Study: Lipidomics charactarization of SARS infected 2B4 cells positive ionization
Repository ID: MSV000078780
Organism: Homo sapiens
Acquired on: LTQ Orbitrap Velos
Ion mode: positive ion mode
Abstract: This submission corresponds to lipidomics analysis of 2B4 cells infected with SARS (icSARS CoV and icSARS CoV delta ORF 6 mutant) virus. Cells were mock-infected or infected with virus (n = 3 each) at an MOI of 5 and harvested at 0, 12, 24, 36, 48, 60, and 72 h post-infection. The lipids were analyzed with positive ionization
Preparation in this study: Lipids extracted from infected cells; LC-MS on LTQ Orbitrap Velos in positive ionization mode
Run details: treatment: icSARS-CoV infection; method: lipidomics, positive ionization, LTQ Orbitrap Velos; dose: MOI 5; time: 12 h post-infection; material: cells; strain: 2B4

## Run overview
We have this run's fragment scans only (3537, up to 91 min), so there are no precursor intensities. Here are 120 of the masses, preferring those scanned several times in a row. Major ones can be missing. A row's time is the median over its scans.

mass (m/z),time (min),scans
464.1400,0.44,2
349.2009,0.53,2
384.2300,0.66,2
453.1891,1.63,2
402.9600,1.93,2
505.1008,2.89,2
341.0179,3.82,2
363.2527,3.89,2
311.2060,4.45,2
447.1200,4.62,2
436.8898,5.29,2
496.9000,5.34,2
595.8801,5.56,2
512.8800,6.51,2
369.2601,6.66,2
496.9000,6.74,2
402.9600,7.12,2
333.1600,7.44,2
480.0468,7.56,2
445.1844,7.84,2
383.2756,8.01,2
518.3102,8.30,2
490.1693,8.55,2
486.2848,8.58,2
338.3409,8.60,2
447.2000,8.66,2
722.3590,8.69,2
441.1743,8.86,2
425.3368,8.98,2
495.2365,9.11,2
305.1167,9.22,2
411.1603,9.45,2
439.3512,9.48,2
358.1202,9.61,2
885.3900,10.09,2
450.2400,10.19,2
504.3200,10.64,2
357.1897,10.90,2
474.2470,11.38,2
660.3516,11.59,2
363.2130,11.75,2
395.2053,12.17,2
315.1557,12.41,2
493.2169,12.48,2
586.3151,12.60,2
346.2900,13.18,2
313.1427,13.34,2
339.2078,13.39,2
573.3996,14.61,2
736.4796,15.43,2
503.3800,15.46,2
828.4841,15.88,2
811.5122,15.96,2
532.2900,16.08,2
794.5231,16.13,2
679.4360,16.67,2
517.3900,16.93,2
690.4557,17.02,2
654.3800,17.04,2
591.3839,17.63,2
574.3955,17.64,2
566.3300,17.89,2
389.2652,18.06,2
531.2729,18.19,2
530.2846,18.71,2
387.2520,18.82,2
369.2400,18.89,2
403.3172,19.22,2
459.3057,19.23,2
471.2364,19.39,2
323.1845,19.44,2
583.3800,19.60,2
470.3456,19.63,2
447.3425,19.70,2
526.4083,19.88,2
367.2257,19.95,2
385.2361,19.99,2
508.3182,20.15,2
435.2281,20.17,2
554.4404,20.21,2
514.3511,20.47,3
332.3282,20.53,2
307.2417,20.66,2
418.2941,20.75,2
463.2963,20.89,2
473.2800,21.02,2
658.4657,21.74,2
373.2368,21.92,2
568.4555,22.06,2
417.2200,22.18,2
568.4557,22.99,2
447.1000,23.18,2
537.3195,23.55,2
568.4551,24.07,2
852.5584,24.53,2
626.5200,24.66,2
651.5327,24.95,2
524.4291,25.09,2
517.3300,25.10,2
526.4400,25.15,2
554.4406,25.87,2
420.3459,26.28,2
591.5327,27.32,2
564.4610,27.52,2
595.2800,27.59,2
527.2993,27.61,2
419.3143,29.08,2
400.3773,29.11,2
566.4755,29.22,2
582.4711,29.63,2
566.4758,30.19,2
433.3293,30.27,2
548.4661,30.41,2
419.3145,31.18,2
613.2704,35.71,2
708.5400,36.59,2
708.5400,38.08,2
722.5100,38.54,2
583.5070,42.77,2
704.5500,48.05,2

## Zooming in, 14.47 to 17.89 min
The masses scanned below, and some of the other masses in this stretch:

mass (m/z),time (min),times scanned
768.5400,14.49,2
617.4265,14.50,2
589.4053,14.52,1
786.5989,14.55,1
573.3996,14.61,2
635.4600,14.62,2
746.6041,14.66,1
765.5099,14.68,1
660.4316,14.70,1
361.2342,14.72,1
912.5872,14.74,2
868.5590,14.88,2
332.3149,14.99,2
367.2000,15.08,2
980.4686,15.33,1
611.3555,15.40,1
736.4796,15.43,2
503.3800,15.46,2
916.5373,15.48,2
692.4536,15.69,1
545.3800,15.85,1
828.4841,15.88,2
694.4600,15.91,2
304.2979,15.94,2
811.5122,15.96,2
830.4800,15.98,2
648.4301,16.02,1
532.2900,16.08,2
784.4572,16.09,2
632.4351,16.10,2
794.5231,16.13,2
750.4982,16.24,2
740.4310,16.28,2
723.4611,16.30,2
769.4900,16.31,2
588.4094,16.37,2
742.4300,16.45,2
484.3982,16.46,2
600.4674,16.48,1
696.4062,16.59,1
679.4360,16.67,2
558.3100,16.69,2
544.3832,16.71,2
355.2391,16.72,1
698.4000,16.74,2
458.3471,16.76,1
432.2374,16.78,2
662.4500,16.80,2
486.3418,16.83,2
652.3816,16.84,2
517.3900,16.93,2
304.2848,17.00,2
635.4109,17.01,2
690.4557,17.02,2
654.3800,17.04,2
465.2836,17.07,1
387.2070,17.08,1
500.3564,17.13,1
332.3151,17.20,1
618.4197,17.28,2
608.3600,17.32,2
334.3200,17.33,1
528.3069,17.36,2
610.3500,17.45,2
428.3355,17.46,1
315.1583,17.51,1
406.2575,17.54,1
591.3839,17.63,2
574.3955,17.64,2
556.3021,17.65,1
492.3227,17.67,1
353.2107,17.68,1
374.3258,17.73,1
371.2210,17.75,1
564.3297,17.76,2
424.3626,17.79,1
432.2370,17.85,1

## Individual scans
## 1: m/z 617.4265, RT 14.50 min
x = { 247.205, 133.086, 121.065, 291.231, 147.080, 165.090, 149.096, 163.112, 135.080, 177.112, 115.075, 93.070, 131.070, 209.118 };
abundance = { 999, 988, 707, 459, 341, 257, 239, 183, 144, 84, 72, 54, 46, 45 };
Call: Assigned ions: 247.205 C17H27O+, 133.086 C6H13O3+. Tentative: Nonoxynol-9 (C33H60O10, [M+H]+), C(CCCCCCCC)c1ccc(OCCOCCOCCOCCOCCOCCOCCOCCOCCO)cc1, or a close isomer.

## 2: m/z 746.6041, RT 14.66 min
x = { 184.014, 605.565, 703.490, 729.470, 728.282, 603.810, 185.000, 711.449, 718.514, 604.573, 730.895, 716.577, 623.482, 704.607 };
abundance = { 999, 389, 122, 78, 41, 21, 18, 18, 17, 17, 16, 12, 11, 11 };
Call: Formula candidates: C42H85NO7P+, score 0.48. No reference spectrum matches.

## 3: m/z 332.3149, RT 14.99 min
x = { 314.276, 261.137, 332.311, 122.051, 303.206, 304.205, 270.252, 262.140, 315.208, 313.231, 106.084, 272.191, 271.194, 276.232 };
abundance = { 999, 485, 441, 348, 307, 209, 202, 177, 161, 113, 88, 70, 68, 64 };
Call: The ion is C19H42NO3+. A better scan would help confirm this. Much of the strong signal is not assigned to this ion.

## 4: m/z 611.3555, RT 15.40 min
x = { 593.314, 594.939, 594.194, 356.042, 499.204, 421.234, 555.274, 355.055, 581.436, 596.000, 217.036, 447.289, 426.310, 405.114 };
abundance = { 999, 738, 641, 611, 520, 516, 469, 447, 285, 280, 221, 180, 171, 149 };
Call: No formula scored well. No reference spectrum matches.

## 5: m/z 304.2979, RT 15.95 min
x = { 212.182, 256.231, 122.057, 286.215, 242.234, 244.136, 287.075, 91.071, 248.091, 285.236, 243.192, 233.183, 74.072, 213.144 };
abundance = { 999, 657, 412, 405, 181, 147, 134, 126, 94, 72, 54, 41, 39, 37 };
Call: The ion is C21H38N+. A better scan would help confirm this. Much of the strong signal is not assigned to this ion.

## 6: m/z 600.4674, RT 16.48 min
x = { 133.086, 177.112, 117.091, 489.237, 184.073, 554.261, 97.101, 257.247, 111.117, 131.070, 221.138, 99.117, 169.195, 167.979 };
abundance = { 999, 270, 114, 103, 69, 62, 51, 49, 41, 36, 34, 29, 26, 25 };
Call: Peaks explained: 177.112 C8H17O4+, 133.086 C6H13O3+. Likely Polidocanol, CCCCCCCCCCCCOCCOCCOCCOCCOCCOCCOCCOCCOCCO or a close isomer (C30H62O10, [M+NH4]+). Confidence 0.89.

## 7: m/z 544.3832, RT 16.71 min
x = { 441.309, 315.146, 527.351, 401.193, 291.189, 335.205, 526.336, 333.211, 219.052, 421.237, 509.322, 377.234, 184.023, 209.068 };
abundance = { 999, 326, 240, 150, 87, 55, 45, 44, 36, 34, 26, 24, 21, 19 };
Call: Tentative composition C29H54NO8+. A better scan would help confirm this. Confidence 0.69.

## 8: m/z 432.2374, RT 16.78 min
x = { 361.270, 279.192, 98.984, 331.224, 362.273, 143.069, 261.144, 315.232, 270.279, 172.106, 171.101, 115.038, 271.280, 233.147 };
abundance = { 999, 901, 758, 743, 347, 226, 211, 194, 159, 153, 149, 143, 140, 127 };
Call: Tentative composition C24H34NO6+. A better scan would help confirm this.

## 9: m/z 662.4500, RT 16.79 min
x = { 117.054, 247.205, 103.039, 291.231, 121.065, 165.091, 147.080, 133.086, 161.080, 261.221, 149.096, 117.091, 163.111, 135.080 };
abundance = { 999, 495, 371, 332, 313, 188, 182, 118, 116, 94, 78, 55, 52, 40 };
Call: [M+NH4]+ of C34H60O11; a weak lead is CCCCCCCCCc1ccc(OCCOCCOCCOCCOCCOCCOCCOCCOCC(=O)OC)cc1 or something close to it. Confidence 0.52.
Ranked candidates for C34H60O11 [M+NH4]+:
CCCCCCCCCc1ccc(OCCOCCOCCOCCOCCOCCOCCOCCOCC(=O)OC)cc1 (0.41)
CCCCCCCCCc1ccc(OCCOCCOCCOCCOCCOCCOCCOCCOCCC(=O)O)cc1 (0.17)
none of these (0.42)

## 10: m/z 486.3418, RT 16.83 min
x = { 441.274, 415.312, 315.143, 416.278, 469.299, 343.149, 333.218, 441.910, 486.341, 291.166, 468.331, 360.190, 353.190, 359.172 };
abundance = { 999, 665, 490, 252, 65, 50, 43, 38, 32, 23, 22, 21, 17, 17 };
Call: Tentative composition C26H48NO7+. A better scan would help confirm this.

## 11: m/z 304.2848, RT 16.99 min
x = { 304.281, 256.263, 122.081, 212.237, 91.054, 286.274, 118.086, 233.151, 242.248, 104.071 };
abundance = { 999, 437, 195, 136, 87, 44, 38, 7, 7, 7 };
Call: Losses from the precursor: H2O to 286.274. Small ions: 122.081 C4H12NO3+, 118.086 C5H12NO2+, 91.054 C7H7+. Often a marker: 91.054 (benzyl or tropylium); isomers are possible. Formula candidates: C17H38NO3+, score 0.90. The first would be C17H37NO3 as [M+H]+. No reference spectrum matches.

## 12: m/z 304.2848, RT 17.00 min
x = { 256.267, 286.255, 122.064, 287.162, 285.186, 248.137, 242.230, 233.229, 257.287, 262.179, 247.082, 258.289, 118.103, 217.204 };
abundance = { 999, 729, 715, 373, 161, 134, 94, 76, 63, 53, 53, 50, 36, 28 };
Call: The ion is C17H38NO3+. A better scan would help confirm this. Much of the strong signal is not assigned to this ion.

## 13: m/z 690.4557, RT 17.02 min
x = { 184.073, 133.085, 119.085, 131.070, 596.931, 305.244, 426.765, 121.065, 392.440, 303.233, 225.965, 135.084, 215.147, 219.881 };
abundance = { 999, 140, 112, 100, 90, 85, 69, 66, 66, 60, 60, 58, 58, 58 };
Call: Small ions: 121.065 C8H9O+, 119.085 C9H11+. No formula scored well. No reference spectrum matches.

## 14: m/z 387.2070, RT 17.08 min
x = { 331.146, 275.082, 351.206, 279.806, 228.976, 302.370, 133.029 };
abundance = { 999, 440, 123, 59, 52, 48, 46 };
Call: Losses from the precursor: C4H8 to 331.146. Assigned ions: 331.146 C20H24ClO2+, 275.082 C16H16ClO2+. C24H32ClO2+; most likely C24H31ClO2 as [M+H]+. No structure assigned. Confidence 0.74.
Ranked candidates for C24H31ClO2 [M+H]+:
CC(C)(C)C1=CC(=C2C=C(C(C)(C)C)C(=O)C(C(C)(C)C)=C2)C=C(Cl)C1=O (0.45)
none of these (0.55)

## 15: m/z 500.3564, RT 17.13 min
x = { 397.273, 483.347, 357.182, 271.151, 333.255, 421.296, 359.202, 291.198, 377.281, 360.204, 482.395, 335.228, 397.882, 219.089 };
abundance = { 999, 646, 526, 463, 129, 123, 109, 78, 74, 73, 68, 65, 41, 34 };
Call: Fragment formulas: 421.296 C25H41O5+, 397.273 C26H37O3+. Tentative composition C27H50NO7+.

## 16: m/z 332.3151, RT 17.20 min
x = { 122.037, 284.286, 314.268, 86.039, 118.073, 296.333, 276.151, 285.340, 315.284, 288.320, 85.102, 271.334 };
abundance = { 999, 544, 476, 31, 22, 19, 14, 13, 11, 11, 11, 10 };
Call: The ion is C19H42NO3+. A better scan would help confirm this.

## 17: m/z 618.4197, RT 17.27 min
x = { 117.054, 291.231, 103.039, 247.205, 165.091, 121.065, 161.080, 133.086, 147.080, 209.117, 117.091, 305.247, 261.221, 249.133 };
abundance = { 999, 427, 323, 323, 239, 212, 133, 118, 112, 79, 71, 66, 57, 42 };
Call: Assigned ions: 291.231 C19H31O2+, 117.054 C5H9O3+. [M+NH4]+ of C32H56O10; a weak lead is CCCCCCCCCc1ccc(OCCOCCOCCOCCOCCOCCOCCOCC(=O)OC)cc1 or something close to it. Confidence 0.52.
Ranked candidates for C32H56O10 [M+NH4]+:
CCCCCCCCCc1ccc(OCCOCCOCCOCCOCCOCCOCCOCC(=O)OC)cc1 (0.35)
CCCCCCCCCc1ccc(OCCOCCOCCOCCOCCOCCOCCOCCC(=O)O)cc1 (0.23)
none of these (0.42)

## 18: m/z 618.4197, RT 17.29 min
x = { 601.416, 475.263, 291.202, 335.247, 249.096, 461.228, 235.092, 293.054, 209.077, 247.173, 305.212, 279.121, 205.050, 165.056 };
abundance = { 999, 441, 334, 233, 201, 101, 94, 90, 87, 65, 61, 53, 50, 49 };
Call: Tentative composition C32H60NO10+. A better scan would help confirm this. Confidence 0.90.

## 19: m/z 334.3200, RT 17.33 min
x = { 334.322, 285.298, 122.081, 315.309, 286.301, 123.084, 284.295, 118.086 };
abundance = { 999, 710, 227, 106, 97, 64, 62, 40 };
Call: Small ions: 122.081 C4H12NO3+, 118.086 C5H12NO2+. No formula scored well. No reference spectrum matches.

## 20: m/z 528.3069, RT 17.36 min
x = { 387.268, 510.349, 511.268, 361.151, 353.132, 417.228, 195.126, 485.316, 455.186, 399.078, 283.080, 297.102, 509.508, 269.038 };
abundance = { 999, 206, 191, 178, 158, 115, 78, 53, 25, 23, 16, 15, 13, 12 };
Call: A weak lead: LPE 22:5, C27H46NO7P, [M+H]+. A better scan would help confirm this. Confidence 0.69.

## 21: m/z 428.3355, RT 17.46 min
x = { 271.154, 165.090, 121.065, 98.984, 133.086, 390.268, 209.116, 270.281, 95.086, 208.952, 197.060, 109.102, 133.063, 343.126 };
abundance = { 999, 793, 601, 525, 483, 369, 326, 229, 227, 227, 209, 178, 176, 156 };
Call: C24H46NO5+; most likely C24H42O5 as [M+NH4]+. No structure assigned. Confidence 0.80.

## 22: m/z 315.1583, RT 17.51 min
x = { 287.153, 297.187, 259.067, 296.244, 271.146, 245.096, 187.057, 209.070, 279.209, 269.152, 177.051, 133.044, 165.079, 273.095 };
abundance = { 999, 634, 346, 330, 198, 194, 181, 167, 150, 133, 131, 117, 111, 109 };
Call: Losses from the precursor: CH2O2 to 269.152. Tentative composition C19H23O4+. A better scan would help confirm this. Much of the strong signal is not assigned to this ion.

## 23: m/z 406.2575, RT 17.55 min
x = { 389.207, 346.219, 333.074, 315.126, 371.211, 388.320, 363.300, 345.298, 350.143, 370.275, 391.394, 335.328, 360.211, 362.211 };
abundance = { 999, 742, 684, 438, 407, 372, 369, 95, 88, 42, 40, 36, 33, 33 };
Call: Tentative composition C23H36NO5+. A better scan would help confirm this. Much of the strong signal is not assigned to this ion.

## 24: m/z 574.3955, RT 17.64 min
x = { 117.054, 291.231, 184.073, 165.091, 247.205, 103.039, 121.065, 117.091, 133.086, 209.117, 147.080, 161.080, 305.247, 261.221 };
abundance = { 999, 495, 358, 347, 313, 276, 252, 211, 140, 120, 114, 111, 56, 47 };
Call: Small ions: 117.054 C5H9O3+, 103.039 C4H7O3+. No formula scored well. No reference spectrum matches.

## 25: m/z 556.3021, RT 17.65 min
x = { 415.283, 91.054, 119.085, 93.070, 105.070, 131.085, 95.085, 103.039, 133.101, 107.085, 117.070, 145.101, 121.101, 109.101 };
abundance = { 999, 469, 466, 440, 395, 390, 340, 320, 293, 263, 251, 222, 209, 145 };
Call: Losses from the precursor: C2H8NO4P to 415.283. Tentative composition C28H47NO8P+.

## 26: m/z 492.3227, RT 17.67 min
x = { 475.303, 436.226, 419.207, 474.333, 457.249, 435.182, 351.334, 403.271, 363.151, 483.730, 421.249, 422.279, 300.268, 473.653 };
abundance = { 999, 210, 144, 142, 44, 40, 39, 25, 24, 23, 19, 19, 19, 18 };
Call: Tentative composition C28H47NO4P+. A better scan would help confirm this.

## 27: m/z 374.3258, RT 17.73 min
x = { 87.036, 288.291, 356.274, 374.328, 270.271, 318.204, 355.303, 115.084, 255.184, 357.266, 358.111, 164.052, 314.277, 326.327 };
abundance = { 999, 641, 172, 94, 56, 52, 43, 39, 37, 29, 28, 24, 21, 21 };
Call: The ion is C21H44NO4+. A better scan would help confirm this. Much of the strong signal is not assigned to this ion.

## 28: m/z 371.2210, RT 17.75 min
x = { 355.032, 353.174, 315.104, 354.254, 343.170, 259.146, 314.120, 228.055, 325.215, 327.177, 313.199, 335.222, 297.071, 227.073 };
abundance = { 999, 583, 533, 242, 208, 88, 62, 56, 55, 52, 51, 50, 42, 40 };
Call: Tentative composition C23H31O4+. A better scan would help confirm this. Much of the strong signal is not assigned to this ion.

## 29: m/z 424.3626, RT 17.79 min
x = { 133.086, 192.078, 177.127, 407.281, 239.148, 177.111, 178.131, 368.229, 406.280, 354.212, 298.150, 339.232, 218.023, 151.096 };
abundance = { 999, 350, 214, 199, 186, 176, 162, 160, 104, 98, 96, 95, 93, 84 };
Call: Fragments: 239.148 C10H23O6+, 177.127 C12H17O+, 151.096 C6H15O4+. [M+NH4]+ of C22H46O6; a weak lead is Laureth-5, CCCCCCCCCCCCOCCOCCOCCOCCOCCO or something close to it. Confidence 0.59.

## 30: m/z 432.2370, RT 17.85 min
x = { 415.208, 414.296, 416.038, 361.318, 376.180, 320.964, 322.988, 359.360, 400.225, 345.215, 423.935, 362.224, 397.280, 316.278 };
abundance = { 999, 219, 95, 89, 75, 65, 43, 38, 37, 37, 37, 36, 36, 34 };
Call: No formula scored well. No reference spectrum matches.

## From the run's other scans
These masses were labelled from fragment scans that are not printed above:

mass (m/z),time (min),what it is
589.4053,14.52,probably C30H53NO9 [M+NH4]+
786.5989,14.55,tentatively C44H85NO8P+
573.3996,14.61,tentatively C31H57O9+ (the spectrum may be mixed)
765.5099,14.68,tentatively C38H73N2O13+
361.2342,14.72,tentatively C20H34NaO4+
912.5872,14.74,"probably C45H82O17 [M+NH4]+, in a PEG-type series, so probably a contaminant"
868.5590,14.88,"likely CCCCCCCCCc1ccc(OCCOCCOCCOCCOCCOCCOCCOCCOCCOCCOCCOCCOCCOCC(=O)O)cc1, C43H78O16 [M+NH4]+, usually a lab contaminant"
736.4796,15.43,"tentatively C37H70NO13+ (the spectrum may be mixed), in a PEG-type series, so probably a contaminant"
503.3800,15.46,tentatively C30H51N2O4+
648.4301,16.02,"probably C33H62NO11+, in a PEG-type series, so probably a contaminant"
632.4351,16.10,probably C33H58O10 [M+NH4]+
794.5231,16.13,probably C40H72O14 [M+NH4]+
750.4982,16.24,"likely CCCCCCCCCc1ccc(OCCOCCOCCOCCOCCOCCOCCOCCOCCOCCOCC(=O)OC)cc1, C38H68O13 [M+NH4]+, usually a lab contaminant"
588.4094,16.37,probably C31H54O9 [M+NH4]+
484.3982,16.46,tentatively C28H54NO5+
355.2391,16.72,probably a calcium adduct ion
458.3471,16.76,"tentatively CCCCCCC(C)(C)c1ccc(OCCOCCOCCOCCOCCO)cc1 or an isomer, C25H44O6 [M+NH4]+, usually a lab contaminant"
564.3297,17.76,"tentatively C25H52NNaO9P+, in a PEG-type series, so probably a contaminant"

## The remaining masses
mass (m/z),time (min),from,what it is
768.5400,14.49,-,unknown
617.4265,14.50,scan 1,"tentatively Nonoxynol-9 or an isomer, C33H60O10 [M+H]+, usually a lab contaminant"
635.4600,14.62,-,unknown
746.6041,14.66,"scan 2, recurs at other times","unknown (perhaps background, or a peak's tail)"
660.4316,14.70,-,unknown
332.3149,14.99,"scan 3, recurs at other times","probably C19H42NO3+ (the spectrum may be mixed) (perhaps background, or a peak's tail)"
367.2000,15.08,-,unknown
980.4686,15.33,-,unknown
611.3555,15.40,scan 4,unknown
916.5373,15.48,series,"likely a PEG-type polymer or detergent, one of a series with steps of C2H4O"
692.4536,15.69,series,"likely a PEG-type polymer or detergent, one of a series with steps of C2H4O"
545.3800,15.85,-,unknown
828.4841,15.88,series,"likely a PEG-type polymer or detergent, one of a series with steps of C2H4O"
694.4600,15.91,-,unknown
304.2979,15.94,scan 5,probably C21H38N+ (the spectrum may be mixed)
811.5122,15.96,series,"likely a PEG-type polymer or detergent, one of a series with steps of C2H4O"
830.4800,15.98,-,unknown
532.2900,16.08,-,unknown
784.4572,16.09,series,"likely a PEG-type polymer or detergent, one of a series with steps of C2H4O"
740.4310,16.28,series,"likely a PEG-type polymer or detergent, one of a series with steps of C2H4O"
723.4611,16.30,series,"likely a PEG-type polymer or detergent, one of a series with steps of C2H4O"
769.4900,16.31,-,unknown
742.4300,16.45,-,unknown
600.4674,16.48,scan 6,"likely Polidocanol or an isomer, C30H62O10 [M+NH4]+, usually a lab contaminant"
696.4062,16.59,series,"likely a PEG-type polymer or detergent, one of a series with steps of C2H4O"
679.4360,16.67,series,"likely a PEG-type polymer or detergent, one of a series with steps of C2H4O"
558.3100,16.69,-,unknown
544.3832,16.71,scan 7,tentatively C29H54NO8+
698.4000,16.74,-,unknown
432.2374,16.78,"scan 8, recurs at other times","tentatively C24H34NO6+ (perhaps background, or a peak's tail)"
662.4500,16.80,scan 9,"tentatively CCCCCCCCCc1ccc(OCCOCCOCCOCCOCCOCCOCCOCCOCC(=O)OC)cc1 or an isomer, C34H60O11 [M+NH4]+, usually a lab contaminant"
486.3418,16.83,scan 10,tentatively C26H48NO7+
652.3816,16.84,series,"likely a PEG-type polymer or detergent, one of a series with steps of C2H4O"
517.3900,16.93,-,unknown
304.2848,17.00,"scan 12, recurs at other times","probably C17H38NO3+ (the spectrum may be mixed) (perhaps background, or a peak's tail)"
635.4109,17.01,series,"likely a PEG-type polymer or detergent, one of a series with steps of C2H4O"
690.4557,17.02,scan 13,unknown
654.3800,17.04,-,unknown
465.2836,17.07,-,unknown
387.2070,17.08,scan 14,probably C24H31ClO2 [M+H]+
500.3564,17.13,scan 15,tentatively C27H50NO7+
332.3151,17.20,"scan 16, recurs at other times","probably C19H42NO3+ (perhaps background, or a peak's tail)"
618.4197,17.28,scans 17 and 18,"tentatively CCCCCCCCCc1ccc(OCCOCCOCCOCCOCCOCCOCCOCC(=O)OC)cc1 or an isomer, C32H56O10 [M+NH4]+, usually a lab contaminant"
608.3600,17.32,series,"likely a PEG-type polymer or detergent, one of a series with steps of C2H4O"
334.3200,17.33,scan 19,unknown
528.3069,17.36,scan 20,"tentatively LPE 22:5, C27H46NO7P [M+H]+"
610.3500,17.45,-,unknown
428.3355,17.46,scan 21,probably C24H42O5 [M+NH4]+
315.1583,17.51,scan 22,tentatively C19H23O4+ (the spectrum may be mixed)
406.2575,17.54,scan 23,tentatively C23H36NO5+ (the spectrum may be mixed)
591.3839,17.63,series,"likely a PEG-type polymer or detergent, one of a series with steps of C2H4O"
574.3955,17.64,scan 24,unknown
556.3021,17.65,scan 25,tentatively C28H47NO8P+
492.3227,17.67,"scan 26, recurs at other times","tentatively C28H47NO4P+ (perhaps background, or a peak's tail)"
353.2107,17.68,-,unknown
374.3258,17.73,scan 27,probably C21H44NO4+ (the spectrum may be mixed)
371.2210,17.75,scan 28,tentatively C23H31O4+ (the spectrum may be mixed)
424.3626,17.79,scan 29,"tentatively Laureth-5 or an isomer, C22H46O6 [M+NH4]+, usually a lab contaminant"
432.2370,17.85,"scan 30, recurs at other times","unknown (perhaps background, or a peak's tail)"